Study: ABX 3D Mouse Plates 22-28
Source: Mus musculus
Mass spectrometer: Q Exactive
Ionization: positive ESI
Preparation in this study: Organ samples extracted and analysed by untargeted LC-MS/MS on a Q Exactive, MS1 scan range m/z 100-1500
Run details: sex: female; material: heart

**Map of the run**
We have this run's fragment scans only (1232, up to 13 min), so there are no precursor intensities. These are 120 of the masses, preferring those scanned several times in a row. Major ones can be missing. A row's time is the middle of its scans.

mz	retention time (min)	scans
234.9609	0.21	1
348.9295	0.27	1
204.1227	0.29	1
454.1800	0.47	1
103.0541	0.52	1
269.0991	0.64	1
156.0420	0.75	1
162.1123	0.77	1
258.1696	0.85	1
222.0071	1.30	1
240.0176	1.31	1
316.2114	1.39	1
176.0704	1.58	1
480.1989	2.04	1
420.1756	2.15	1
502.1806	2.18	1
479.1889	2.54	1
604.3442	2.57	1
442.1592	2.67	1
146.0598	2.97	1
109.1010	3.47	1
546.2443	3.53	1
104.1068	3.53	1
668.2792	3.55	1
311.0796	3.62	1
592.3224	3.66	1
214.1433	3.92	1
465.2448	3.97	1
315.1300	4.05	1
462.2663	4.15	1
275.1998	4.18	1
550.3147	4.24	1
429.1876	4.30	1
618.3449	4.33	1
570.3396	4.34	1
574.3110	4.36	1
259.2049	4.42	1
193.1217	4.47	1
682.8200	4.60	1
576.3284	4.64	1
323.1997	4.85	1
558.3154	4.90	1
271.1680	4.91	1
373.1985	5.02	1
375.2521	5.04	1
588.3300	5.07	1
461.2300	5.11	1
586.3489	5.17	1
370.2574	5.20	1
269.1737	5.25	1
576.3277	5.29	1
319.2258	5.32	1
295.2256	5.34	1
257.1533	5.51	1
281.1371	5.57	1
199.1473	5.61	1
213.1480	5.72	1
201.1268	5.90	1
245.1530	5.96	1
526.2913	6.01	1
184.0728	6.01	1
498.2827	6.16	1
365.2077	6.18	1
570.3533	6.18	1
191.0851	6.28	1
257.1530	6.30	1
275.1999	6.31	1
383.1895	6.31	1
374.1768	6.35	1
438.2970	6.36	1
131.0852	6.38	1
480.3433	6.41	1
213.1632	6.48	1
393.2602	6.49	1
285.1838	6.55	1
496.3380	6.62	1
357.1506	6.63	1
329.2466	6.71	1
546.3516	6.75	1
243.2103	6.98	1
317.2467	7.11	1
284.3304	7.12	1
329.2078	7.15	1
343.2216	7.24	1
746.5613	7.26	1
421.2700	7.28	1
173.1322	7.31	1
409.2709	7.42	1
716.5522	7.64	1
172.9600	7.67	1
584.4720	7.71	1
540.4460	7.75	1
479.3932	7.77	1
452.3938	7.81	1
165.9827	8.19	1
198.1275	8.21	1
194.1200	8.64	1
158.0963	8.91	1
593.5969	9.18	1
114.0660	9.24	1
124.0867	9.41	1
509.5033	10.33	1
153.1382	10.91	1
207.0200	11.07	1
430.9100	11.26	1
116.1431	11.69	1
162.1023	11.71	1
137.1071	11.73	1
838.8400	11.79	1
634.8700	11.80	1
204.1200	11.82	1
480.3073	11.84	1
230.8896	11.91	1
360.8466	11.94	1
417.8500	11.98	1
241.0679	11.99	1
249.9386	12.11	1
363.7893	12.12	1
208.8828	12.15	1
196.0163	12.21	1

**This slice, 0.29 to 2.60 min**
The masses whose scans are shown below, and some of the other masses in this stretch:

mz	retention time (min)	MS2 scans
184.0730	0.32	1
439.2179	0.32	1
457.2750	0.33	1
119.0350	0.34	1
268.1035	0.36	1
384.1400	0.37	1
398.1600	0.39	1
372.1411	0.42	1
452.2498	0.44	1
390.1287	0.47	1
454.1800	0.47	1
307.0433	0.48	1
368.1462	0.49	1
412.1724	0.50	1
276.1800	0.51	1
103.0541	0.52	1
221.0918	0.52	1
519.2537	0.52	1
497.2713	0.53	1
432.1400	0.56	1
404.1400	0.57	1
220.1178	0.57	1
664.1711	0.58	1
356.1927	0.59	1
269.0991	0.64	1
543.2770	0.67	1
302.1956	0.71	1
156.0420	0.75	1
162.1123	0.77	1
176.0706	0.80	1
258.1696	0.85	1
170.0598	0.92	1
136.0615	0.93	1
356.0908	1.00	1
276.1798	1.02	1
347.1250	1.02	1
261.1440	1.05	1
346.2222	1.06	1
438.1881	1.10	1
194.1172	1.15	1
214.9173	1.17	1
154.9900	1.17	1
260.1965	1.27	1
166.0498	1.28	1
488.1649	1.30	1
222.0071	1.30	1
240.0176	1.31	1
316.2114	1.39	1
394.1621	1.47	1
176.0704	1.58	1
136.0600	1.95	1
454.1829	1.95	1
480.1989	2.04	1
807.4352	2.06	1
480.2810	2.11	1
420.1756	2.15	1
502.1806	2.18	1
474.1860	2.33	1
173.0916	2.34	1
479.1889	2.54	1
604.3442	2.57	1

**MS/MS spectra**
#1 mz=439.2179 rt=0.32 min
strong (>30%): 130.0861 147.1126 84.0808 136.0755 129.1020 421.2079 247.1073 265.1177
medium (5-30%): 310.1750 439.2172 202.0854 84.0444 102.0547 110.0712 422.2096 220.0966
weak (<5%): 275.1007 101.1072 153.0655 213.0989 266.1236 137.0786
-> [M+H]+ of C20H30N4O7; a weak lead is Tyr-Glu-Lys, NCCCCC(NC(=O)C(CCC(=O)O)NC(=O)C(N)Cc1ccc(O)cc1)C(=O)O or something close to it. Class: Polypeptides.
Peak assignments: 439.2172 precursor; 421.2079 C20H29N4O6+; 310.1750 C15H24N3O4+; 265.1177 C13H17N2O4+; 247.1073 C13H15N2O3+; 220.0966 C12H14NO3+; 202.0854 C12H12NO2+; 147.1126 C6H15N2O2+; 136.0755 C8H10NO+; 130.0861 C6H12NO2+; 129.1020 C6H13N2O+; 110.0712 C5H8N3+; 102.0547 C4H8NO2+; 84.0808 C5H10N+; 84.0444 C4H6NO+

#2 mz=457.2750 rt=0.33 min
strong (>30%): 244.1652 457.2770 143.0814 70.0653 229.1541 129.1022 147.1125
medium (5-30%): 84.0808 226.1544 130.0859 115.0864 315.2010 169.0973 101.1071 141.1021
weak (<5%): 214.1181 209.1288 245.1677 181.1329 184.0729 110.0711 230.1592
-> Likely formula C20H36N6O6 ([M+H]+, ion C20H37N6O6+). Class: Polypeptides.
Ranked candidates for C20H36N6O6 [M+H]+: CC(N)C(=O)NC(C)C(=O)NC(C)C(=O)N1CCCC1C(=O)NC(CCCCN)C(=O)O (in silico): 0.17; none of these: 0.83
Peak assignments: 457.2770 precursor; 315.2010 C14H27N4O4+; 244.1652 C11H22N3O3+; 229.1541 C11H21N2O3+; 226.1544 C11H20N3O2+; 169.0973 C8H13N2O2+; 147.1125 C6H15N2O2+; 143.0814 C6H11N2O2+; 141.1021 C7H13N2O+; 130.0859 C6H12NO2+; 129.1022 C6H13N2O+; 115.0864 C5H11N2O+; 101.1071 C5H13N2+; 84.0808 C5H10N+; 70.0653 C4H8N+

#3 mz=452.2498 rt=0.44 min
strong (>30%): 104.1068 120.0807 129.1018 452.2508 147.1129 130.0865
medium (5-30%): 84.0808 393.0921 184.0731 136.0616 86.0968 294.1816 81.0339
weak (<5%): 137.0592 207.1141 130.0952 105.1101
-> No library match. Formula candidates: C21H34N5O6+ 0.11. Small ions: 147.1129 C6H15N2O2+, 136.0616 C5H6N5+, 130.0865 C6H12NO2+, 129.1018 C6H13N2O+, 120.0807 C8H10N+, 104.1068 C5H14NO+, 86.0968 C5H12N+, 84.0808 C5H10N+, 81.0339 C5H5O+.

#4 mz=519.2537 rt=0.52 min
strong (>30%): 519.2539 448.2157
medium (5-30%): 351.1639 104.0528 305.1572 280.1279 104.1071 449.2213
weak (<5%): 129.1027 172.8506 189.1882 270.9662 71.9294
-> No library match. No formula scored well. Small ions: 129.1027 C6H13N2O+, 104.1071 C5H14NO+.

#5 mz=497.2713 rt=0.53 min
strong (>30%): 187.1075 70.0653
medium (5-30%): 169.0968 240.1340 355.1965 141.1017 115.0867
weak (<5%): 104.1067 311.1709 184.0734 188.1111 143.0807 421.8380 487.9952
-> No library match. No formula scored well. Small ions: 169.0968 C8H13N2O2+, 115.0867 C5H11N2O+, 70.0653 C4H8N+.

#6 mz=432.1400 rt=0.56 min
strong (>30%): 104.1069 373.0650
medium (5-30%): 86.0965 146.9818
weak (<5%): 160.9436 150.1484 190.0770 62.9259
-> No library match. No formula scored well. Small ions: 104.1069 C5H14NO+, 86.0965 C5H12N+.

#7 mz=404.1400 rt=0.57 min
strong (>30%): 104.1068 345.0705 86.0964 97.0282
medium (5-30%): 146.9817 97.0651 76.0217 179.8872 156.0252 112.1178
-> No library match. No formula scored well. Small ions: 104.1068 C5H14NO+, 97.0651 C6H9O+, 97.0282 C5H5O2+, 86.0964 C5H12N+.

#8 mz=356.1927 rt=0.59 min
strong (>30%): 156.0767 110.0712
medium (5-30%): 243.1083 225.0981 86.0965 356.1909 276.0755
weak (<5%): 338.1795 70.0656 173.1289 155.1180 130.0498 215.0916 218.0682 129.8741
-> [M+H]+ of C15H25N5O5; a weak lead is CC(C)CC(N)C(=O)NC(CO)C(=O)NC(Cc1cnc[nH]1)C(=O)O or something close to it. Class: Polypeptides.
Ranked candidates for C15H25N5O5 [M+H]+: CC(C)CC(N)C(=O)NC(CO)C(=O)NC(Cc1cnc[nH]1)C(=O)O: 0.09; CCC(C)C(N)C(=O)NC(CO)C(=O)NC(Cc1cnc[nH]1)C(=O)O: 0.03; none of these: 0.88
Peak assignments: 356.1909 precursor; 243.1083 C9H15N4O4+; 225.0981 C9H13N4O3+; 156.0767 C6H10N3O2+; 110.0712 C5H8N3+; 86.0965 C5H12N+

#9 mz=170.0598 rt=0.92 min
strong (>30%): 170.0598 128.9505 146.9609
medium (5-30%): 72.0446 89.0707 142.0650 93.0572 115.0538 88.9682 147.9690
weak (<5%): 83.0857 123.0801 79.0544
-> Tentatively Indoleacrylic acid, O=C(O)C=Cc1c[nH]c2ccccc12 (C11H9NO2, [M+H-H2O]+).

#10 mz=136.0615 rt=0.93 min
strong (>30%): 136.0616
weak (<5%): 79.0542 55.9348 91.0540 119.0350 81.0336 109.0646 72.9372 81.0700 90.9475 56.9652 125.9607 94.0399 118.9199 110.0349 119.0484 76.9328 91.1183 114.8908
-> Ion formula probably C5H6N5+.

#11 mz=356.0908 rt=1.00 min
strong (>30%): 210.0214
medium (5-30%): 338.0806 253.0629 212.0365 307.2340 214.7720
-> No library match. Formula candidates: C14H18N3O6S+ 0.24. Mass differences fit H2O to 338.0806.

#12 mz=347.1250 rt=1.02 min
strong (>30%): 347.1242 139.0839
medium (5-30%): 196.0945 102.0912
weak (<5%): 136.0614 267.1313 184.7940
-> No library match. No formula scored well. Small ions: 136.0614 C5H6N5+, 102.0912 C5H12NO+.

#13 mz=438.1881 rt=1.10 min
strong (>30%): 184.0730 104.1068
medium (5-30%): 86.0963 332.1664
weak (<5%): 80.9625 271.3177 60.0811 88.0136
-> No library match. No formula scored well. Small ions: 104.1068 C5H14NO+, 86.0963 C5H12N+.

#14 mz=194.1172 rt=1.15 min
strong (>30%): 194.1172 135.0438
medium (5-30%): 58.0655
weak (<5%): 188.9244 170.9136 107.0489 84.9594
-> Tentatively (4-carboxyphenyl)methyl-trimethylazanium, C[N+](C)(C)Cc1ccc(C(=O)O)cc1 (C11H16NO2, [M]+).
Ranked candidates for C11H16NO2 [M]+: (4-carboxyphenyl)methyl-trimethylazanium, C[N+](C)(C)Cc1ccc(C(=O)O)cc1: 0.57; (3-carboxyphenyl)methyl-trimethylazanium, C[N+](C)(C)Cc1cccc(C(=O)O)c1: 0.06; none of these: 0.37
Peak assignments: 194.1172 precursor; 135.0438 C8H7O2+; 58.0655 C3H8N+

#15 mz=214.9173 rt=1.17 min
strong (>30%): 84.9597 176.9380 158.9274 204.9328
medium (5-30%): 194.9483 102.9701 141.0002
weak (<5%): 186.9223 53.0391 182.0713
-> Likely inorganic or metal-containing ion.

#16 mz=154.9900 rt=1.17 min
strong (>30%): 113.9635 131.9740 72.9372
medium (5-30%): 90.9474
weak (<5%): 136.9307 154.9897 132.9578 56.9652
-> Likely inorganic or metal-containing ion.

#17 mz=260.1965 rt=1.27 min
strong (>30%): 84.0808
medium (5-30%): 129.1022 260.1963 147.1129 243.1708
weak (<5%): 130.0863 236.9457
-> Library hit: H-Lys-Leu-OH; C12H25N3O3; [M+H]+; CC(C)CC(NC(=O)C(N)CCCCN)C(=O)O. Regioisomers cannot be ruled out by MS2. (Organic acids and derivatives / Carboxylic acids and derivatives).
Peak assignments: 260.1963 precursor; 243.1708 C12H23N2O3+; 147.1129 C6H15N2O2+; 130.0863 C6H12NO2+; 129.1022 C6H13N2O+; 84.0808 C5H10N+

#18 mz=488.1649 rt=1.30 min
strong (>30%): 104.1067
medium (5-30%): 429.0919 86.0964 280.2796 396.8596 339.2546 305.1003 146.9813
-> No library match. Formula candidates: C23H26N3O9+ 0.37. Mass differences fit C3H9N to 429.0919. Small ions: 104.1067 C5H14NO+, 86.0964 C5H12N+.

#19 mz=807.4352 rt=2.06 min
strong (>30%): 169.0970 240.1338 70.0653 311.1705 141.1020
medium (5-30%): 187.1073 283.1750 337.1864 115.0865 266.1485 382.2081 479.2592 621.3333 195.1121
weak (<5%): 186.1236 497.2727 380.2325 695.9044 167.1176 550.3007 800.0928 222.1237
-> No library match. No formula scored well. Small ions: 169.0970 C8H13N2O2+, 141.1020 C7H13N2O+, 115.0865 C5H11N2O+, 70.0653 C4H8N+.

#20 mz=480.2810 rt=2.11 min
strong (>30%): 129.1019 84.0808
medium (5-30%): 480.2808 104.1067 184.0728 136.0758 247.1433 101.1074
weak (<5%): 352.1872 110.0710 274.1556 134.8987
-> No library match. No formula scored well. Small ions: 136.0758 C8H10NO+, 129.1019 C6H13N2O+, 104.1067 C5H14NO+, 101.1074 C5H13N2+, 84.0808 C5H10N+.

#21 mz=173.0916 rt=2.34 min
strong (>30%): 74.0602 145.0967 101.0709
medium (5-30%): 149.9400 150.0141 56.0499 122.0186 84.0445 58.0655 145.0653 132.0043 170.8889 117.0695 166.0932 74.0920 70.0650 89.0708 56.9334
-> Composition C7H13N2O3+; not identified further.
Peak assignments: 145.0967 C6H13N2O2+; 101.0709 C4H9N2O+; 89.0708 C3H9N2O+; 84.0445 C4H6NO+; 74.0602 C3H8NO+; 70.0650 C4H8N+; 58.0655 C3H8N+; 56.0499 C3H6N+

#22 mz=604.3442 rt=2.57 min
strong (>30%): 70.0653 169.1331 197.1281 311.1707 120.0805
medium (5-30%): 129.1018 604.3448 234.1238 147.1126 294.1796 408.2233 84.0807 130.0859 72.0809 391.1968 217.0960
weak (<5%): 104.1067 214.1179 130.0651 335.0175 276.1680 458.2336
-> Likely formula C29H45N7O7 ([M+H]+, ion C29H46N7O7+). Class: Polypeptides.
Ranked candidates for C29H45N7O7 [M+H]+: CC(C)C(NC(=O)C1CCCN1)C(=O)NC(CC(N)=O)C(=O)NC(Cc1ccccc1)C(=O)NC(CCCCN)C(=O)O (in silico): 0.19; none of these: 0.81
Peak assignments: 604.3448 precursor; 408.2233 C19H30N5O5+; 391.1968 C19H27N4O5+; 311.1707 C14H23N4O4+; 234.1238 C12H16N3O2+; 217.0960 C12H13N2O2+; 214.1179 C9H16N3O3+; 197.1281 C10H17N2O2+; 169.1331 C9H17N2O+; 147.1126 C6H15N2O2+; 130.0859 C6H12NO2+; 129.1018 C6H13N2O+; 120.0805 C8H10N+; 104.1067 C5H14NO+; 84.0807 C5H10N+; 72.0809 C4H10N+; 70.0653 C4H8N+

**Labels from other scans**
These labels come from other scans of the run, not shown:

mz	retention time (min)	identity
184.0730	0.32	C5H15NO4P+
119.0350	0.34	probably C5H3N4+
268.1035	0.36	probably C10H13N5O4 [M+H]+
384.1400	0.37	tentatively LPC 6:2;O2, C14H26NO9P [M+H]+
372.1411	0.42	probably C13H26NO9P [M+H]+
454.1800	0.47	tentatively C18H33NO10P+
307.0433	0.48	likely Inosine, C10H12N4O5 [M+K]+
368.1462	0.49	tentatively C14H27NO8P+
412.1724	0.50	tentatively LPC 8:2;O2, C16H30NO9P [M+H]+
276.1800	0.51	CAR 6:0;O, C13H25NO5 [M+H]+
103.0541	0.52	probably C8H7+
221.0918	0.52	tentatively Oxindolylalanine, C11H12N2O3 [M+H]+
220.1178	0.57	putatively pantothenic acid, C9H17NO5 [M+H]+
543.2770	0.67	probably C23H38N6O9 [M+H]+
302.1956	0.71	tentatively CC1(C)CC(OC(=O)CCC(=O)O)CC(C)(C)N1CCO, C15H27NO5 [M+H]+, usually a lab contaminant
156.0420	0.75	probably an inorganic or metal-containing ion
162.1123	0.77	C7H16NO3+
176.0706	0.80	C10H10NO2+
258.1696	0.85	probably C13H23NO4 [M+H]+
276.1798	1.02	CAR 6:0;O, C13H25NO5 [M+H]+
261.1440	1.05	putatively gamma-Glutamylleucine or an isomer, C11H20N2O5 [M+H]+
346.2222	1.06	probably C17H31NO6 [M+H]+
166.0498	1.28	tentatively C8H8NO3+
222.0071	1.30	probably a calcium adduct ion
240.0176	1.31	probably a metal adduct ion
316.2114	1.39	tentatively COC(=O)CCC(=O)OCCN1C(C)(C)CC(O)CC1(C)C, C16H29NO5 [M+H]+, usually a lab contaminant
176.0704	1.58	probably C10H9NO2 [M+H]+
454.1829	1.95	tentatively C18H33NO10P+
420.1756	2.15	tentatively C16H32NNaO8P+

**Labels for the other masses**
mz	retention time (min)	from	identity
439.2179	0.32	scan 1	tentatively Tyr-Glu-Lys or an isomer, C20H30N4O7 [M+H]+
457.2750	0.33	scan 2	probably C20H36N6O6 [M+H]+
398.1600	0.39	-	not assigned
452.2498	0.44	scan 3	not assigned
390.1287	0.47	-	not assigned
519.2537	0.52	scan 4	not assigned
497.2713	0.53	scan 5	not assigned
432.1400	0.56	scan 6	not assigned
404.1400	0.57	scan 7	not assigned
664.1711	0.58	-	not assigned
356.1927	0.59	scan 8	tentatively CC(C)CC(N)C(=O)NC(CO)C(=O)NC(Cc1cnc[nH]1)C(=O)O or an isomer, C15H25N5O5 [M+H]+
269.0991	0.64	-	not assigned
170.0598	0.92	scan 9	tentatively Indoleacrylic acid, C11H9NO2 [M+H-H2O]+
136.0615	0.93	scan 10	tentatively C5H6N5+
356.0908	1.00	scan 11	not assigned
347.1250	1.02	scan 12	not assigned
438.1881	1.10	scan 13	not assigned
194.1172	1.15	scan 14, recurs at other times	tentatively (4-carboxyphenyl)methyl-trimethylazanium, C11H16NO2 [M]+, usually a lab contaminant (perhaps background, or a peak's tail)
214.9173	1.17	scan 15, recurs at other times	probably an inorganic or metal-containing ion (perhaps background, or a peak's tail)
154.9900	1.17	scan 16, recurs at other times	probably an inorganic or metal-containing ion (perhaps background, or a peak's tail)
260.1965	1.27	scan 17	putatively H-Lys-Leu-OH or an isomer, C12H25N3O3 [M+H]+
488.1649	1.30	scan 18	not assigned
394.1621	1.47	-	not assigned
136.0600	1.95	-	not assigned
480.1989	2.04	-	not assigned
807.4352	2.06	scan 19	not assigned
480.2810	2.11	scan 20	not assigned
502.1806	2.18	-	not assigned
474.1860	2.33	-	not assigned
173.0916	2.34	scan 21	C7H13N2O3+
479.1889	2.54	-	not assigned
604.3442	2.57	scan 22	probably C29H45N7O7 [M+H]+